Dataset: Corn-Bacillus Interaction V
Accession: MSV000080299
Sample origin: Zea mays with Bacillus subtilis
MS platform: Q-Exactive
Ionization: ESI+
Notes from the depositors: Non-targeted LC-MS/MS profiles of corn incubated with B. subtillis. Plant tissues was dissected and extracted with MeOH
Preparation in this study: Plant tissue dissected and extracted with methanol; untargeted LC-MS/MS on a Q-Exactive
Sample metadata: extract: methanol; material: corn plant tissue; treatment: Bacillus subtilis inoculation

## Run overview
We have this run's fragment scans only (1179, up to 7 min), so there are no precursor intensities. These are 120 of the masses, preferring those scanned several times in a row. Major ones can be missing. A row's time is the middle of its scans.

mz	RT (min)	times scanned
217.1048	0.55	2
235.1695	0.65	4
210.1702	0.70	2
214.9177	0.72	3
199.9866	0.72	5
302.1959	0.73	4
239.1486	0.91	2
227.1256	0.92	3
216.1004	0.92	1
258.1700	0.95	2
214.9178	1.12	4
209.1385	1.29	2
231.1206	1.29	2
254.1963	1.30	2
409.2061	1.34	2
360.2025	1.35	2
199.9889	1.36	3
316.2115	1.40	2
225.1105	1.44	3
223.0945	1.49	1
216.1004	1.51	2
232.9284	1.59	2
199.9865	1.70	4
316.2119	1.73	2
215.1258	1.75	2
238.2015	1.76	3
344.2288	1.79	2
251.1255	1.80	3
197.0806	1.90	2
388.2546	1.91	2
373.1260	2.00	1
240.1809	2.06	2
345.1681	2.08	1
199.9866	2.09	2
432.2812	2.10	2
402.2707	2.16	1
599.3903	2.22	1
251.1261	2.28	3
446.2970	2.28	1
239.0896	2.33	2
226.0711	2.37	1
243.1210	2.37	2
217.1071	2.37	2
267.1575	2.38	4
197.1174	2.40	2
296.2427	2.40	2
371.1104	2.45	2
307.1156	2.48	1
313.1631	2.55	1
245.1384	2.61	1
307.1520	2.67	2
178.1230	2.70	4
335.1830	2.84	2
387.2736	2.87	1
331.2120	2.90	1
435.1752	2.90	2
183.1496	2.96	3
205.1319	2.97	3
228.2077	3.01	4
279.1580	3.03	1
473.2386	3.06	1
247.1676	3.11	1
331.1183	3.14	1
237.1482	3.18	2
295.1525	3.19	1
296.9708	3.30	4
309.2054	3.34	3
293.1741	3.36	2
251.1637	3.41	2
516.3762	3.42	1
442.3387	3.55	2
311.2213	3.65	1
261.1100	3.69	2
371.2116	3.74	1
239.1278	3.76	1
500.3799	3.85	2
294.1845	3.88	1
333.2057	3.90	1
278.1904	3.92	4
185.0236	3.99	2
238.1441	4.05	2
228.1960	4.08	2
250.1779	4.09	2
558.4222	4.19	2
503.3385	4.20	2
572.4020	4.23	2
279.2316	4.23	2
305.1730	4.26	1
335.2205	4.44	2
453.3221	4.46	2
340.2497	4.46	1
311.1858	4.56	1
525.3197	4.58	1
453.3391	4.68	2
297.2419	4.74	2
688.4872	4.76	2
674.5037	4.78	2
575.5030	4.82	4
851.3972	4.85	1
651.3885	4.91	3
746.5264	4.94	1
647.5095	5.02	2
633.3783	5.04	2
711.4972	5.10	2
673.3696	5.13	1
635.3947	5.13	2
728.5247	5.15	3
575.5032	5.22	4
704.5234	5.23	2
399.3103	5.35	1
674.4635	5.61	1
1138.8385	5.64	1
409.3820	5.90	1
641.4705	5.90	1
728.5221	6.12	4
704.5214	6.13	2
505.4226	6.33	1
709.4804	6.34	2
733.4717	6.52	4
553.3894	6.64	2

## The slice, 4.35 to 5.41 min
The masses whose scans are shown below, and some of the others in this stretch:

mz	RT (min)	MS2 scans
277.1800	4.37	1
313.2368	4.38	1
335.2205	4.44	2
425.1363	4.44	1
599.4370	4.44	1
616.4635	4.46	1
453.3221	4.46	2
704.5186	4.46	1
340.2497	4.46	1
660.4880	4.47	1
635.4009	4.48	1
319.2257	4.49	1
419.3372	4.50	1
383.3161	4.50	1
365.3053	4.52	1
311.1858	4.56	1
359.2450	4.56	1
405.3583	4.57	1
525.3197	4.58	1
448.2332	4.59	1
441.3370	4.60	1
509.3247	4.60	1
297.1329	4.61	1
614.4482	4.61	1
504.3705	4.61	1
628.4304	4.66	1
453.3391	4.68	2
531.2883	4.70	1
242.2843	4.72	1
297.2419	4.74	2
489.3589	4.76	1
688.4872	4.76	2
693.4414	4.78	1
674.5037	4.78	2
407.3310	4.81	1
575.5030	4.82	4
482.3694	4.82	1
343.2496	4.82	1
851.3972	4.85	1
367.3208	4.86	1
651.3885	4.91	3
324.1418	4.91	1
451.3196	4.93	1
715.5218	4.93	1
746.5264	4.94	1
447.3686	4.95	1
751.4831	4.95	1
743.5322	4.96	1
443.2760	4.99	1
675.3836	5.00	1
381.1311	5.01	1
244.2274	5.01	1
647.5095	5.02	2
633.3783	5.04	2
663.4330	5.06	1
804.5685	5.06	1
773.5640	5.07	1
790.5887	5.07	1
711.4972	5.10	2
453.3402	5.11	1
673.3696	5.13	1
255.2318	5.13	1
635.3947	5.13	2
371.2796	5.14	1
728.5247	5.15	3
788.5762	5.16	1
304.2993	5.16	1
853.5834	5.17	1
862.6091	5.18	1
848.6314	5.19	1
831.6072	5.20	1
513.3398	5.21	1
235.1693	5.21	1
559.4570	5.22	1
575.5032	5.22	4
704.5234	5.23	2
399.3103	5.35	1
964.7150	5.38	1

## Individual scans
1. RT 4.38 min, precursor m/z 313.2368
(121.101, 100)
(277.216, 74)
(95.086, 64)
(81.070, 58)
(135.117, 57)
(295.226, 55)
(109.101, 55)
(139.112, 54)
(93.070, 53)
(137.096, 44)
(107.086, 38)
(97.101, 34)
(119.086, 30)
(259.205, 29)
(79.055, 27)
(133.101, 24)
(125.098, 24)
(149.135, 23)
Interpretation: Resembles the [M+H-H2O]+ spectrum of FA 18:2;O3 (m/z 311.2217); the precursor differs by +H2. (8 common, 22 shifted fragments) That gives C18H33O4+. The link is tentative.
Peak assignments:
m/z 79.055 C6H7+
m/z 81.070 C6H9+
m/z 93.070 C7H9+
m/z 95.086 C7H11+
m/z 97.101 C7H13+
m/z 107.086 C8H11+
m/z 109.101 C8H13+
m/z 119.086 C9H11+
m/z 121.101 C9H13+
m/z 133.101 C10H13+
m/z 135.117 C10H15+
m/z 137.096 C9H13O+
m/z 139.112 C9H15O+
m/z 259.205 C18H27O+ (3 H2O lost)
m/z 277.216 C18H29O2+ (2 H2O lost)
m/z 295.226 C18H31O3+ (H2O lost)

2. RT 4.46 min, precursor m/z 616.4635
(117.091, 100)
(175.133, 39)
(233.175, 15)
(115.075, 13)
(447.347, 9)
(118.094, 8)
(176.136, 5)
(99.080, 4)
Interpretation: [M+NH4]+ of C30H62O11: PPG (10), CC(O)COC(C)COC(C)COC(C)COC(C)COC(C)COC(C)COC(C)COC(C)COC(C)CO, or an isomer much like it. (p = 0.94).
Peak assignments:
m/z 99.080 C6H11O+
m/z 115.075 C6H11O2+
m/z 117.091 C6H13O2+
m/z 175.133 C9H19O3+
m/z 233.175 C12H25O4+
Ranked candidates for C30H62O11 [M+NH4]+:
PPG (10), CC(O)COC(C)COC(C)COC(C)COC(C)COC(C)COC(C)COC(C)COC(C)COC(C)CO, p=48%
CC(O)COC(C)COC(C)COC(C)COC(C)COCC(C)OCC(C)OCC(C)OCC(C)OCC(C)O, p=10%
not listed, p=42%

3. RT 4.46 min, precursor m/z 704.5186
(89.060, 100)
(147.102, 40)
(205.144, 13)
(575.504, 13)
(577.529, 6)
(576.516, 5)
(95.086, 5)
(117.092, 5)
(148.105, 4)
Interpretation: Ion C34H74NO13+, likely [M+NH4]+ of C34H70O13; structure open. (p = 0.94).
Peak assignments:
m/z 89.060 C4H9O2+
m/z 95.086 C7H11+
m/z 117.092 C6H13O2+
m/z 147.102 C7H15O3+
m/z 205.144 C10H21O4+

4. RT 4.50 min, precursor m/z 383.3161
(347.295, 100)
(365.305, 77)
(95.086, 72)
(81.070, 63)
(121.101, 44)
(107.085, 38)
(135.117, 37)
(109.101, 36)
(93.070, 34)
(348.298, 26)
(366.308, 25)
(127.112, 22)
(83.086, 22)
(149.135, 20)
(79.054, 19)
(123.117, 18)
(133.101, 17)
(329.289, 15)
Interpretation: Ion C23H43O4+, likely [M+H]+ of C23H42O4; structure open. (p = 0.88).
Peak assignments:
m/z 79.054 C6H7+
m/z 81.070 C6H9+
m/z 83.086 C6H11+
m/z 93.070 C7H9+
m/z 95.086 C7H11+
m/z 107.085 C8H11+
m/z 109.101 C8H13+
m/z 121.101 C9H13+
m/z 123.117 C9H15+
m/z 127.112 C8H15O+
m/z 133.101 C10H13+
m/z 135.117 C10H15+
m/z 347.295 C23H39O2+ (2 H2O lost)
m/z 365.305 C23H41O3+ (H2O lost)

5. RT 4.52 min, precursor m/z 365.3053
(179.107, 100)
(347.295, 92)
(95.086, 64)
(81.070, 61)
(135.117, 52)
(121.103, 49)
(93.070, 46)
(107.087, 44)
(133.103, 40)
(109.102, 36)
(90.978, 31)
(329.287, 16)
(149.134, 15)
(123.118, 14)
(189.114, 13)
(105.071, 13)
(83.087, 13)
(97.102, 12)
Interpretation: Elutes with scan 4, and the two masses fit one molecule, C23H42O4, as [M+H]+ there and [M+H-H2O]+ here. That would make the ion C23H41O3+.
Peak assignments:
m/z 81.070 C6H9+
m/z 83.087 C6H11+
m/z 93.070 C7H9+
m/z 95.086 C7H11+
m/z 97.102 C7H13+
m/z 105.071 C8H9+
m/z 135.117 C10H15+
m/z 179.107 C11H15O2+
m/z 347.295 C23H39O2+ (H2O lost)

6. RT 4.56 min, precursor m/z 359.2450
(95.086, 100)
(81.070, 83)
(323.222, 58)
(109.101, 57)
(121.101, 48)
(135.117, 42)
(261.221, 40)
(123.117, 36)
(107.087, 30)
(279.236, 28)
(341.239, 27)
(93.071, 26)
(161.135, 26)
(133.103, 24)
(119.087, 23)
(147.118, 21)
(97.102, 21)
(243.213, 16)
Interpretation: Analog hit: 8-hydroxy-8-(3-octyloxiran-2-yl)octanoic acid | CCCCCCCCC1OC1C(O)CCCCCCC(=O)O | [M+H]+ | delta +43.9898 | +CO2. 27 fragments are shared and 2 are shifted. That gives C19H34O6 ([M+H]+). The formula is firmer than the structure.
Peak assignments:
m/z 81.070 C6H9+
m/z 93.071 C7H9+
m/z 95.086 C7H11+
m/z 109.101 C8H13+
m/z 121.101 C9H13+
m/z 123.117 C9H15+
m/z 135.117 C10H15+
m/z 261.221 C18H29O+
m/z 323.222 C19H31O4+ (2 H2O lost)

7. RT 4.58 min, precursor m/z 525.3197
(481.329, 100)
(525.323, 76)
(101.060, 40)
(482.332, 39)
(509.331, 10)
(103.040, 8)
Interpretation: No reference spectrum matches. No formula scored well. Mass differences fit CO2 to 481.329. By mass alone: 101.060 C5H9O2+.

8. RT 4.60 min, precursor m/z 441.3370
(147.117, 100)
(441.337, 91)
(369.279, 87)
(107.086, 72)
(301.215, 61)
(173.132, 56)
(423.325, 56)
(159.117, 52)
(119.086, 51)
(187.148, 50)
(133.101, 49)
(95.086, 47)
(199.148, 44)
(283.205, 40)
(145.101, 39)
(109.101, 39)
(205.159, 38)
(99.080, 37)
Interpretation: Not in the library, but it fragments like 9-acetyl-17-hydroxy-10,14-dimethyl-20-oxahexacyclo[11.9.0.0<2,10>.0<4,9>.0<14, 19>.0<19,21>]docosane (CC(=O)C12CCCCC1CC1C3CC4OC45CC(O)CCC5(C)C3CCC12C) offset by +54.0470 = +C4H6. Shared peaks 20, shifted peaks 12. Likely C29H44O3, observed as [M+H]+. Treat the relationship as a lead only.
Peak assignments:
m/z 95.086 C7H11+
m/z 107.086 C8H11+
m/z 109.101 C8H13+
m/z 119.086 C9H11+
m/z 133.101 C10H13+
m/z 145.101 C11H13+
m/z 147.117 C11H15+
m/z 159.117 C12H15+
m/z 173.132 C13H17+
m/z 187.148 C14H19+
m/z 199.148 C15H19+
m/z 205.159 C14H21O+
m/z 369.279 C25H37O2+ (C4H8O lost)
m/z 423.325 C29H43O2+ (H2O lost)
m/z 441.337 C29H45O3+ precursor

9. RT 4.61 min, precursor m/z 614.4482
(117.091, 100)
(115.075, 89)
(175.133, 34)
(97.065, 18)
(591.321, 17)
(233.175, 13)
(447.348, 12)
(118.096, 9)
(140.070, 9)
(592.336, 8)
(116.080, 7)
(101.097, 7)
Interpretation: Ion C30H64NO11+, likely [M+NH4]+ of C30H60O11; structure open. (p = 0.93).
Peak assignments:
m/z 97.065 C6H9O+
m/z 101.097 C6H13O+
m/z 115.075 C6H11O2+
m/z 117.091 C6H13O2+
m/z 175.133 C9H19O3+
m/z 233.175 C12H25O4+
Ranked candidates for C30H60O11 [M+NH4]+:
CC(O)COC(C)COC(C)COC(C)COC(C)COC(C)COC(C)COC(C)COC(C)COCC1CO1 (in silico), p=14%
CC(CO)OCC(C)OCC(C)OCC(C)OCC(C)OCC(C)OCC(C)OCC(C)OCC(C)OCC1CO1 (in silico), p=3%
not listed, p=83%

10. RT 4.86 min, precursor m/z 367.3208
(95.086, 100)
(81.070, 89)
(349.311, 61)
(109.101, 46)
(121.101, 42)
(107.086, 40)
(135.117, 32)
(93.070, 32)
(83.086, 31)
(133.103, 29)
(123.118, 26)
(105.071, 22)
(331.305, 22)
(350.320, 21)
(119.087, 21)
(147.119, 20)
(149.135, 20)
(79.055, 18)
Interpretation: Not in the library, but it fragments like FA 20:2 offset by +58.0419 = +C3H6O. 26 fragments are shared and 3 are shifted. Ion C23H43O3+, neutral C23H42O3. The formula is firmer than the structure.
Peak assignments:
m/z 79.055 C6H7+
m/z 81.070 C6H9+
m/z 83.086 C6H11+
m/z 93.070 C7H9+
m/z 95.086 C7H11+
m/z 105.071 C8H9+
m/z 107.086 C8H11+
m/z 109.101 C8H13+
m/z 121.101 C9H13+
m/z 135.117 C10H15+
m/z 349.311 C23H41O2+ (H2O lost)

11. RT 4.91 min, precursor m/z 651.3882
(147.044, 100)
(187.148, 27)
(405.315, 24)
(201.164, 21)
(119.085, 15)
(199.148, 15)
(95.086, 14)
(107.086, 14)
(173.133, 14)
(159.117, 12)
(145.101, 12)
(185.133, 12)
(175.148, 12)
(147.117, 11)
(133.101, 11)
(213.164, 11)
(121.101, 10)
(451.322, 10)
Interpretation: Ion C39H55O8+, likely [M+H]+ of C39H54O8; structure open. (p = 0.98).
Peak assignments:
m/z 95.086 C7H11+
m/z 107.086 C8H11+
m/z 119.085 C9H11+
m/z 121.101 C9H13+
m/z 133.101 C10H13+
m/z 145.101 C11H13+
m/z 147.044 C9H7O2+
m/z 147.117 C11H15+
m/z 159.117 C12H15+
m/z 173.133 C13H17+
m/z 175.148 C13H19+
m/z 185.133 C14H17+
m/z 187.148 C14H19+
m/z 199.148 C15H19+
m/z 201.164 C15H21+
m/z 213.164 C16H21+
m/z 405.315 C29H41O+
m/z 451.322 C30H43O3+

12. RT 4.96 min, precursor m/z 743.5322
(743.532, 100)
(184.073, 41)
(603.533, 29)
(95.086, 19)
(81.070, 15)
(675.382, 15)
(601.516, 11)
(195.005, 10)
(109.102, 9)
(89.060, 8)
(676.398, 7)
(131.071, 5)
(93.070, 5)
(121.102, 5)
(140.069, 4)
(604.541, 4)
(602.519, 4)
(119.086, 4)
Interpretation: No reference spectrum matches. Formula candidates: C40H76N2O8P+ 0.09. By mass alone: 131.071 C6H11O3+, 121.102 C9H13+, 119.086 C9H11+, 109.102 C8H13+, 95.086 C7H11+, 93.070 C7H9+, 89.060 C4H9O2+, 81.070 C6H9+.

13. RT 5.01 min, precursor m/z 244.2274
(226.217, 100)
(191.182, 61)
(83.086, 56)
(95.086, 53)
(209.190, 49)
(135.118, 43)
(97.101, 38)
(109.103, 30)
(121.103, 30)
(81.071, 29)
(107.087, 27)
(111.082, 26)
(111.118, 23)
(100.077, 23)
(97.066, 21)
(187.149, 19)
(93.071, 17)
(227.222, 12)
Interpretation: Ion formula probably C14H30NO2+. This ion alone may not settle the call. (p = 0.86).
Peak assignments:
m/z 81.071 C6H9+
m/z 83.086 C6H11+
m/z 93.071 C7H9+
m/z 95.086 C7H11+
m/z 97.066 C6H9O+
m/z 97.101 C7H13+
m/z 209.190 C14H25O+ (H2O + NH3 lost)
m/z 226.217 C14H28NO+ (H2O lost)

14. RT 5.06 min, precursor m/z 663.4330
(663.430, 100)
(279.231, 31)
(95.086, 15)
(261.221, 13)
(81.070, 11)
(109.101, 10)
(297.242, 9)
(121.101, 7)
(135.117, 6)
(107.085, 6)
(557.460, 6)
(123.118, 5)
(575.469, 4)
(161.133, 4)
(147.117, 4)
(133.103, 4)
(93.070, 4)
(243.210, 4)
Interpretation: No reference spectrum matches. Formula candidates: C34H63O12+ 0.43. By mass alone: 161.133 C12H17+, 147.117 C11H15+, 135.117 C10H15+, 121.101 C9H13+, 109.101 C8H13+, 107.085 C8H11+, 95.086 C7H11+, 93.070 C7H9+, 81.070 C6H9+.

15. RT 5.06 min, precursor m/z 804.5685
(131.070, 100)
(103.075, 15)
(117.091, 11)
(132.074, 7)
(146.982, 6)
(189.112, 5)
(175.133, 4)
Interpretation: Ion C39H82NO15+, likely [M+NH4]+ of C39H78O15; structure open. This scan alone may not settle the call. (p = 0.72).
Peak assignments:
m/z 103.075 C5H11O2+
m/z 117.091 C6H13O2+
m/z 131.070 C6H11O3+
m/z 175.133 C9H19O3+
m/z 189.112 C9H17O4+

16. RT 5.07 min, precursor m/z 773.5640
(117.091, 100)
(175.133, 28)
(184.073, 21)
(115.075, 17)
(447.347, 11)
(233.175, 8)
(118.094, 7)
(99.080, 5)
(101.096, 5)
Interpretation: Tentatively CC(O)COC(C)COC(C)COC(C)COC(C)COC(C)COC(C)COC(C)COC(C)COC(C)COC(C)COC(C)COC(C)CO (C39H80O14, [M+H]+). (p = 0.64).
Peak assignments:
m/z 99.080 C6H11O+
m/z 101.096 C6H13O+
m/z 115.075 C6H11O2+
m/z 117.091 C6H13O2+
m/z 175.133 C9H19O3+
m/z 233.175 C12H25O4+
Ranked candidates for C39H80O14 [M+H]+:
CC(O)COC(C)COC(C)COC(C)COC(C)COC(C)COC(C)COC(C)COC(C)COC(C)COC(C)COC(C)COC(C)CO, p=64%
not listed, p=36%

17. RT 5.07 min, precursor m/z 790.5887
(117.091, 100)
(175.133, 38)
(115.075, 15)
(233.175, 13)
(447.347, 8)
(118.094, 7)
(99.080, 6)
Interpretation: Elutes with scan 16, and together they fit one molecule, C39H80O14, as [M+H]+ there and [M+NH4]+ here. [M+NH4]+ of C39H80O14, probably CC(O)COC(C)COC(C)COC(C)COC(C)COC(C)COC(C)COC(C)COC(C)COC(C)COC(C)COC(C)COC(C)CO. (p = 0.76).
Peak assignments:
m/z 99.080 C6H11O+
m/z 115.075 C6H11O2+
m/z 117.091 C6H13O2+
m/z 175.133 C9H19O3+
m/z 233.175 C12H25O4+
Ranked candidates for C39H80O14 [M+NH4]+:
CC(O)COC(C)COC(C)COC(C)COC(C)COC(C)COC(C)COC(C)COC(C)COC(C)COC(C)COC(C)COC(C)CO, p=76%
not listed, p=24%

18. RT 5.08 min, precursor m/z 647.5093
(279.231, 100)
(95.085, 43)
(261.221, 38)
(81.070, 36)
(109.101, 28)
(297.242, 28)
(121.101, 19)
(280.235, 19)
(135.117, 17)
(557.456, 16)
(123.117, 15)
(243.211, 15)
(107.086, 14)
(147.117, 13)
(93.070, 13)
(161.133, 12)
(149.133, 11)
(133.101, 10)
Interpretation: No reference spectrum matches. Formula candidates: C36H71O9+ 0.85. If right, neutral C36H70O9, [M+H]+. Assuming C36H71O9+: assigned product ions: 557.456 C36H61O4+, 297.242 C18H33O3+, 279.231 C18H31O2+, 261.221 C18H29O+, 243.211 C18H27+, 161.133 C12H17+, 149.133 C11H17+, 147.117 C11H15+, 135.117 C10H15+, 133.101 C10H13+, 123.117 C9H15+, 121.101 C9H13+, 109.101 C8H13+, 107.086 C8H11+, 95.085 C7H11+, 93.070 C7H9+, 81.070 C6H9+.

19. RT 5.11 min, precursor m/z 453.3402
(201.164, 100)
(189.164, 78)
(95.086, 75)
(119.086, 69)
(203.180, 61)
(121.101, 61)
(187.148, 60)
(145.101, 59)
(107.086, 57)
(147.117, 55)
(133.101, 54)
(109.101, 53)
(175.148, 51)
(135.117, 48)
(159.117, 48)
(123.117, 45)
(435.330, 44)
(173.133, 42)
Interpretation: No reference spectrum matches. Formula candidates: C27H49O3S+ 0.57; C23H49O8+ 0.42. Assuming C27H49O3S+: fragment formulas: 435.330 C27H47O2S+, 203.180 C15H23+, 201.164 C15H21+, 189.164 C14H21+, 187.148 C14H19+, 175.148 C13H19+, 173.133 C13H17+, 159.117 C12H15+, 147.117 C11H15+, 145.101 C11H13+, 135.117 C10H15+, 133.101 C10H13+, 123.117 C9H15+, 121.101 C9H13+, 119.086 C9H11+, 109.101 C8H13+, 107.086 C8H11+, 95.086 C7H11+. Mass differences fit H2O to 435.330.

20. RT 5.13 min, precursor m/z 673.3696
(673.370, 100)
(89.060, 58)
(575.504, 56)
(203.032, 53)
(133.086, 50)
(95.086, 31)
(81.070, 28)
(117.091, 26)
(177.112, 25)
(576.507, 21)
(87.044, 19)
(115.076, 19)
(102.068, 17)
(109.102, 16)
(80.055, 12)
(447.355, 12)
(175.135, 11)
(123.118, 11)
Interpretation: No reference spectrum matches. No formula scored well. By mass alone: 115.076 C6H11O2+, 95.086 C7H11+, 89.060 C4H9O2+, 87.044 C4H7O2+, 81.070 C6H9+.

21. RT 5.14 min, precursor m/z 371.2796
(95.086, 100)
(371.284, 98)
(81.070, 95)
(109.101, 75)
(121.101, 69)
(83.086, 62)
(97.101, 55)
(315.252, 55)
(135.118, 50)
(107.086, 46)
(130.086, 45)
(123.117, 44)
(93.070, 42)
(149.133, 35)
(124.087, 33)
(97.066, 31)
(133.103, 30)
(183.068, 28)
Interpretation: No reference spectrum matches. No formula scored well. By mass alone: 149.133 C11H17+, 123.117 C9H15+, 121.101 C9H13+, 109.101 C8H13+, 107.086 C8H11+, 97.101 C7H13+, 95.086 C7H11+, 93.070 C7H9+, 83.086 C6H11+, 81.070 C6H9+.

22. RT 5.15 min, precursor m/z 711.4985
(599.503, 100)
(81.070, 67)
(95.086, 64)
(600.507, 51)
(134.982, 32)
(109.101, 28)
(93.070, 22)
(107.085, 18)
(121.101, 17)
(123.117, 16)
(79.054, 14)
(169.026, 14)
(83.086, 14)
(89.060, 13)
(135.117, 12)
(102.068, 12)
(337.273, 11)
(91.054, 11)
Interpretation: Likely CCCCCC=CCC=CCCCCCCCC(=O)OCC(COP(=O)(O)OC)OC(=O)CCCCCCCC=CCC=CCCCCC or a close isomer (C40H71O8P, [M+H]+). (p = 0.76).
Peak assignments:
m/z 79.054 C6H7+
m/z 81.070 C6H9+
m/z 83.086 C6H11+
m/z 91.054 C7H7+
m/z 93.070 C7H9+
m/z 95.086 C7H11+
m/z 107.085 C8H11+
m/z 109.101 C8H13+
m/z 121.101 C9H13+
m/z 123.117 C9H15+
m/z 135.117 C10H15+
m/z 169.026 C4H10O5P+
m/z 337.273 C21H37O3+
m/z 599.503 C39H67O4+
Ranked candidates for C40H71O8P [M+H]+:
CCCCCC=CCC=CCCCCCCCC(=O)OCC(COP(=O)(O)OC)OC(=O)CCCCCCCC=CCC=CCCCCC, p=22%
not listed, p=78%

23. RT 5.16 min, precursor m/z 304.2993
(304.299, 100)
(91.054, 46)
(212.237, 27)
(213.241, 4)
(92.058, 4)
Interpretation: Likely Benzododecinium, CCCCCCCCCCCC[N+](C)(C)Cc1ccccc1 or a close isomer (C21H38N, [M]+). (p = 0.81). Class: Benzene and substituted derivatives.
Peak assignments:
m/z 91.054 C7H7+
m/z 212.237 C14H30N+ (C7H8 lost)
m/z 304.299 C21H38N+ precursor

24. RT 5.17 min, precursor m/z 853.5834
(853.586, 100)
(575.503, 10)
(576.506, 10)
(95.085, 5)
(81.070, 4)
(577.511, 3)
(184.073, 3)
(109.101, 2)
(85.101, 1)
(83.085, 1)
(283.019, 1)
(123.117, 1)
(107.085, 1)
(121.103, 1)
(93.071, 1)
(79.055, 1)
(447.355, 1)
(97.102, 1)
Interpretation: Ion formula probably C42H86NaO15+. (p = 0.84). Class: Organooxygen compounds. This ion alone may not settle the call.
Peak assignments:
m/z 79.055 C6H7+
m/z 81.070 C6H9+
m/z 83.085 C6H11+
m/z 85.101 C6H13+
m/z 93.071 C7H9+
m/z 95.085 C7H11+
m/z 97.102 C7H13+
m/z 107.085 C8H11+
m/z 109.101 C8H13+
m/z 123.117 C9H15+
m/z 853.586 C42H86NaO15+ precursor

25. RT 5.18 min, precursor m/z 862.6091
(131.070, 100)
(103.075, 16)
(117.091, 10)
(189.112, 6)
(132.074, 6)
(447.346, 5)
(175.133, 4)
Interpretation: Ion formula probably C42H88NO16+. (p = 0.57).
Peak assignments:
m/z 103.075 C5H11O2+
m/z 117.091 C6H13O2+
m/z 131.070 C6H11O3+
m/z 175.133 C9H19O3+
m/z 189.112 C9H17O4+
m/z 447.346 C28H47O4+
Ranked candidates for C42H84O16 [M+NH4]+:
CC(O)COC(C)COC(C)COC(C)COC(C)COC(C)COC(C)COC(C)COC(C)COC(C)COC(C)COC(C)COC(C)COC(C)C(=O)O (in silico), p=8%
CC(O)COC(C)COC(C)COC(C)COC(C)COC(C)COC(C)COC(C)COC(C)COC(C)COC(C)COC(C)COC(C)COCCC(=O)O, p=5%
not listed, p=87%

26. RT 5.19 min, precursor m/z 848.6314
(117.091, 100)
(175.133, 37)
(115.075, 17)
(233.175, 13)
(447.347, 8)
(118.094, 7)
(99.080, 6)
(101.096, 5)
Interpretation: [M+NH4]+ of C42H86O15, probably CC(O)COC(C)COC(C)COC(C)COC(C)COC(C)COC(C)COC(C)COC(C)COC(C)COC(C)COC(C)COC(C)COC(C)CO. (p = 0.78). Class: Organooxygen compounds.
Peak assignments:
m/z 99.080 C6H11O+
m/z 101.096 C6H13O+
m/z 115.075 C6H11O2+
m/z 117.091 C6H13O2+
m/z 175.133 C9H19O3+
m/z 233.175 C12H25O4+
m/z 447.347 C28H47O4+
Ranked candidates for C42H86O15 [M+NH4]+:
CC(O)COC(C)COC(C)COC(C)COC(C)COC(C)COC(C)COC(C)COC(C)COC(C)COC(C)COC(C)COC(C)COC(C)CO, p=78%
not listed, p=22%

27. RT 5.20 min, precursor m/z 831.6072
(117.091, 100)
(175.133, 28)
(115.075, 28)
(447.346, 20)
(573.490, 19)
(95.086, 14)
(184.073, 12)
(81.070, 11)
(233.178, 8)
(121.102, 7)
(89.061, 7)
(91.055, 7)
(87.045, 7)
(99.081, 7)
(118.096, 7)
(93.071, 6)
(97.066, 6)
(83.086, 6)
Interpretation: Appears at about the same time as scan 26, and together they fit one molecule, C42H86O15, as [M+NH4]+ there and [M+H]+ here. [M+H]+ of C42H86O15, probably CC(O)COC(C)COC(C)COC(C)COC(C)COC(C)COC(C)COC(C)COC(C)COC(C)COC(C)COC(C)COC(C)COC(C)CO. (p = 0.74).
Peak assignments:
m/z 81.070 C6H9+
m/z 83.086 C6H11+
m/z 87.045 C4H7O2+
m/z 89.061 C4H9O2+ (*COC(C)CO)
m/z 91.055 C7H7+
m/z 93.071 C7H9+
m/z 95.086 C7H11+
m/z 97.066 C6H9O+
m/z 99.081 C6H11O+
m/z 115.075 C6H11O2+
m/z 117.091 C6H13O2+
m/z 175.133 C9H19O3+
m/z 447.346 C28H47O4+
Ranked candidates for C42H86O15 [M+H]+:
CC(O)COC(C)COC(C)COC(C)COC(C)COC(C)COC(C)COC(C)COC(C)COC(C)COC(C)COC(C)COC(C)COC(C)CO, p=74%
not listed, p=26%

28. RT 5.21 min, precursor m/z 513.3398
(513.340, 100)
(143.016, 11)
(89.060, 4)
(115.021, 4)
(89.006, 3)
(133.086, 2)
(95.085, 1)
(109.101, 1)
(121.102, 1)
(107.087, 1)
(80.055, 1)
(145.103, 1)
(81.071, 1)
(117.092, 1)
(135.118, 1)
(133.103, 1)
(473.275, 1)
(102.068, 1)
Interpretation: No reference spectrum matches. No formula scored well. By mass alone: 133.086 C6H13O3+, 109.101 C8H13+, 95.085 C7H11+, 89.060 C4H9O2+, 81.071 C6H9+.

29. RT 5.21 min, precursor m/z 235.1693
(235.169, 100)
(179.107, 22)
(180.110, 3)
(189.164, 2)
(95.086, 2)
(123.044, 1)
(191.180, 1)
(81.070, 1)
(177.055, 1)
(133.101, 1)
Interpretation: [M+H]+ of C15H22O2, probably 3,5-Ditert-butyl-4-hydroxybenzaldehyde, CC(C)(C)c1cc(C=O)cc(C(C)(C)C)c1O. (p = 0.88).
Peak assignments:
m/z 81.070 C6H9+
m/z 95.086 C7H11+
m/z 123.044 C7H7O2+
m/z 133.101 C10H13+
m/z 179.107 C11H15O2+ (*c1cc(C=O)cc(C(C)(C)C)c1O)
m/z 189.164 C14H21+ (CH2O2 lost)
m/z 191.180 C14H23+ (CO2 lost)
m/z 235.169 C15H23O2+ precursor
Ranked candidates for C15H22O2 [M+H]+:
3,5-Ditert-butyl-4-hydroxybenzaldehyde, CC(C)(C)c1cc(C=O)cc(C(C)(C)C)c1O, p=88%
3,5-Di-tert-butylsalicylaldehyde, CC(C)(C)c1cc(C=O)c(O)c(C(C)(C)C)c1, p=5%
not listed, p=7%

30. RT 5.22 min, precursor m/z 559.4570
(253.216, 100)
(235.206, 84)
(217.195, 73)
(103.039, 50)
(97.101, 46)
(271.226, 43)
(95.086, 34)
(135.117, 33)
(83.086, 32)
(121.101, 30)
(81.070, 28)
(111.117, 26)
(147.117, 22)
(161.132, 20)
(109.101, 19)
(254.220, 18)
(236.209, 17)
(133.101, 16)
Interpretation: Ion formula probably C32H63O7+. (p = 0.53).
Peak assignments:
m/z 81.070 C6H9+
m/z 83.086 C6H11+
m/z 95.086 C7H11+
m/z 97.101 C7H13+
m/z 103.039 C4H7O3+
m/z 109.101 C8H13+
m/z 111.117 C8H15+
m/z 121.101 C9H13+
m/z 133.101 C10H13+
m/z 135.117 C10H15+
m/z 147.117 C11H15+
m/z 161.132 C12H17+
m/z 217.195 C16H25+
m/z 235.206 C16H27O+
m/z 253.216 C16H29O2+
m/z 271.226 C16H31O3+
Ranked candidates for C32H62O7 [M+H]+:
O=C(O)CCCCCCCCC(O)CCCCCCOC(=O)CCCCCCCCC(O)CCCCCCO, p=7%
O=C(O)CCCCCCCCC(CCCCCCO)OC(=O)CCCCCCCCC(O)CCCCCCO, p=6%
not listed, p=87%

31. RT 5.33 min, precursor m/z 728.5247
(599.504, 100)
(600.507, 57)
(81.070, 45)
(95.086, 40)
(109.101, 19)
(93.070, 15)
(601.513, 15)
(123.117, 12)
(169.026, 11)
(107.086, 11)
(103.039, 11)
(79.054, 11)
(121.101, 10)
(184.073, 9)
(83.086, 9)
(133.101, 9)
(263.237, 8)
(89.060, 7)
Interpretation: Appears at about the same time as scan 22, and together they fit one molecule, C40H71O8P, as [M+H]+ there and [M+NH4]+ here. That would make the ion C40H75NO8P+.
Peak assignments:
m/z 79.054 C6H7+
m/z 81.070 C6H9+
m/z 83.086 C6H11+
m/z 93.070 C7H9+
m/z 95.086 C7H11+
m/z 103.039 C4H7O3+
m/z 107.086 C8H11+
m/z 109.101 C8H13+
m/z 121.101 C9H13+
m/z 123.117 C9H15+
m/z 133.101 C10H13+
m/z 169.026 C4H10O5P+
m/z 184.073 C5H15NO4P+
m/z 263.237 C18H31O+
m/z 599.504 C39H67O4+

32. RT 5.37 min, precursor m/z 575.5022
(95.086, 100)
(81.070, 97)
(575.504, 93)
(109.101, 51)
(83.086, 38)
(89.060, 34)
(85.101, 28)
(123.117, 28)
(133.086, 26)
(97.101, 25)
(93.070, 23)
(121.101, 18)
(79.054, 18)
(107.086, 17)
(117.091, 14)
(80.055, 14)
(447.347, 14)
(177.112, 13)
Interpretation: Ion formula probably C37H67O4+. This spectrum alone may not be enough to confirm it. (p = 0.53).
Peak assignments:
m/z 79.054 C6H7+
m/z 81.070 C6H9+
m/z 83.086 C6H11+
m/z 85.101 C6H13+
m/z 93.070 C7H9+
m/z 95.086 C7H11+
m/z 97.101 C7H13+
m/z 107.086 C8H11+
m/z 109.101 C8H13+
m/z 117.091 C6H13O2+
m/z 121.101 C9H13+
m/z 123.117 C9H15+
m/z 447.347 C28H47O4+
m/z 575.504 C37H67O4+ precursor

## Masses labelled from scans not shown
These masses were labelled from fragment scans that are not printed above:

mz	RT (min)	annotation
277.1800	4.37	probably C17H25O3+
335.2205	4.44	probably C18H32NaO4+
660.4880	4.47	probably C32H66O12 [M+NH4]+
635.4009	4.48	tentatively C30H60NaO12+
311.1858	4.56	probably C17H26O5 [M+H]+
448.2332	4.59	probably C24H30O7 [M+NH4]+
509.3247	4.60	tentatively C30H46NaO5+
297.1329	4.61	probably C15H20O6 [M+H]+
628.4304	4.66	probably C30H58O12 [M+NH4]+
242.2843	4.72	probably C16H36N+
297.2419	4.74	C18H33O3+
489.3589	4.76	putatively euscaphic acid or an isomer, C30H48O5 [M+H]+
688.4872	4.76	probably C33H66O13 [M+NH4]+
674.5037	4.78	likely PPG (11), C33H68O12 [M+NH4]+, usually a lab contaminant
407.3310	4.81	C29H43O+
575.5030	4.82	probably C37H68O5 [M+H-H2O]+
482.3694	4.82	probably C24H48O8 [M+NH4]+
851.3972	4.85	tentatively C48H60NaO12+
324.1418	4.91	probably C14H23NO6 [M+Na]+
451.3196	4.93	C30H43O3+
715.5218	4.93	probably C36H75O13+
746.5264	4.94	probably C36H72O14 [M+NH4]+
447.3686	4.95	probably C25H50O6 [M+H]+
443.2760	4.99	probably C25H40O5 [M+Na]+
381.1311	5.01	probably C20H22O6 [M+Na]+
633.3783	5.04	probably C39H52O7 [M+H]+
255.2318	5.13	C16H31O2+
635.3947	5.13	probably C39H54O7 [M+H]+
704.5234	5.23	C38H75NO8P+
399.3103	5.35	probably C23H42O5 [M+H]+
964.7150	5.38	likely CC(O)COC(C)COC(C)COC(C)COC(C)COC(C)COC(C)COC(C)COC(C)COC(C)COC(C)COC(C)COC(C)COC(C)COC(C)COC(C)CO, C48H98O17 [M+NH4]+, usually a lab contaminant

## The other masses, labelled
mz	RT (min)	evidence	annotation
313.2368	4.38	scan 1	C18H33O4+
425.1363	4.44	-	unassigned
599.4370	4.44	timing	probably [M+H]+ of the molecule that gives 616.4635 (PPG (10) or an isomer), usually a lab contaminant
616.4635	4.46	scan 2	PPG (10) or an isomer, C30H62O11 [M+NH4]+, usually a lab contaminant
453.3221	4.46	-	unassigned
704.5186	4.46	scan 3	probably C34H70O13 [M+NH4]+
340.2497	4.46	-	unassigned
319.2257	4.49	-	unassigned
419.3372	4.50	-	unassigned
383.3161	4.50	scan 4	probably C23H42O4 [M+H]+
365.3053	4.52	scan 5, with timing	probably [M+H-H2O]+ of the molecule that gives 383.3161 (C23H42O4)
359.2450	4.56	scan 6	probably C19H34O6 [M+H]+
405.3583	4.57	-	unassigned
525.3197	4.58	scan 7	unassigned
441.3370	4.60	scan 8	probably C29H44O3 [M+H]+
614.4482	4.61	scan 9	probably C30H60O11 [M+NH4]+
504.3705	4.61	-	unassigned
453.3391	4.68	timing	probably [M+H-2H2O]+ of the molecule that gives 489.3589 (putatively euscaphic acid or an isomer)
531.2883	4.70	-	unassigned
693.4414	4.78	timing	probably [M+Na]+ of the molecule that gives 688.4872 (C33H66O13)
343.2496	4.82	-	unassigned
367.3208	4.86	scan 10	C23H43O3+
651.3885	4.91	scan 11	probably C39H54O8 [M+H]+
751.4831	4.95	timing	probably [M+Na]+ of the molecule that gives 746.5264 (C36H72O14)
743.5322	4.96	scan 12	unassigned
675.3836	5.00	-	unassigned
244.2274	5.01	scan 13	tentatively C14H30NO2+
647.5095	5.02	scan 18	unassigned
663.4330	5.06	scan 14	unassigned
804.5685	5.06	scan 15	probably C39H78O15 [M+NH4]+
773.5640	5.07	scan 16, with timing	probably [M+H]+ of the molecule that gives 790.5887 (C39H80O14), usually a lab contaminant
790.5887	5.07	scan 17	likely CC(O)COC(C)COC(C)COC(C)COC(C)COC(C)COC(C)COC(C)COC(C)COC(C)COC(C)COC(C)COC(C)CO, C39H80O14 [M+NH4]+, usually a lab contaminant
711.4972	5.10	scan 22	likely CCCCCC=CCC=CCCCCCCCC(=O)OCC(COP(=O)(O)OC)OC(=O)CCCCCCCC=CCC=CCCCCC or an isomer, C40H71O8P [M+H]+
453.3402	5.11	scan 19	unassigned
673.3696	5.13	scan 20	unassigned
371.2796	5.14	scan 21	unassigned
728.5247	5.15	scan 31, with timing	probably [M+NH4]+ of the molecule that gives 711.4972 (C40H71O8P)
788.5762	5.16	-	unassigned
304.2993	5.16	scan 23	likely Benzododecinium or an isomer, C21H38N [M]+, usually a lab contaminant
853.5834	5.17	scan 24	tentatively C42H86NaO15+
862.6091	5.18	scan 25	tentatively C42H88NO16+
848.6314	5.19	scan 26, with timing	probably [M+NH4]+ of the molecule that gives 831.6072 (C42H86O15), usually a lab contaminant
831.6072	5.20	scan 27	likely CC(O)COC(C)COC(C)COC(C)COC(C)COC(C)COC(C)COC(C)COC(C)COC(C)COC(C)COC(C)COC(C)COC(C)CO, C42H86O15 [M+H]+, usually a lab contaminant
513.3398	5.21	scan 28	unassigned
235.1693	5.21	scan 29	likely 3,5-Ditert-butyl-4-hydroxybenzaldehyde, C15H22O2 [M+H]+, usually a lab contaminant
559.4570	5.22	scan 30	tentatively C32H63O7+
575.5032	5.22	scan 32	tentatively C37H67O4+

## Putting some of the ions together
- At 4.46 min, 2 masses probably come from one molecule, PPG (10) or an isomer (C30H62O11), usually a lab contaminant: 616.4635 [M+NH4]+ and 599.4370 [M+H]+.
- At 4.50 min, 2 masses probably come from one molecule, C23H42O4: 383.3161 [M+H]+ and 365.3053 [M+H-H2O]+.
- At 4.76 min, 2 masses probably come from one molecule, putatively euscaphic acid or an isomer (C30H48O5): 489.3589 [M+H]+ and 453.3391 [M+H-2H2O]+.
- At 4.76 min, 2 masses probably come from one molecule, C33H66O13: 688.4872 [M+NH4]+ and 693.4414 [M+Na]+.
- At 4.94 min, 2 masses probably come from one molecule, C36H72O14: 746.5264 [M+NH4]+ and 751.4831 [M+Na]+.
- At 5.07 min, 2 masses probably come from one molecule, likely CC(O)COC(C)COC(C)COC(C)COC(C)COC(C)COC(C)COC(C)COC(C)COC(C)COC(C)COC(C)COC(C)CO (C39H80O14), usually a lab contaminant: 790.5887 [M+NH4]+ and 773.5640 [M+H]+.
- At 5.10 min, 2 masses probably come from one molecule, likely CCCCCC=CCC=CCCCCCCCC(=O)OCC(COP(=O)(O)OC)OC(=O)CCCCCCCC=CCC=CCCCCC or an isomer (C40H71O8P): 711.4972 [M+H]+ and 728.5247 [M+NH4]+.
- At 5.20 min, 2 masses probably come from one molecule, likely CC(O)COC(C)COC(C)COC(C)COC(C)COC(C)COC(C)COC(C)COC(C)COC(C)COC(C)COC(C)COC(C)COC(C)CO (C42H86O15), usually a lab contaminant: 831.6072 [M+H]+ and 848.6314 [M+NH4]+.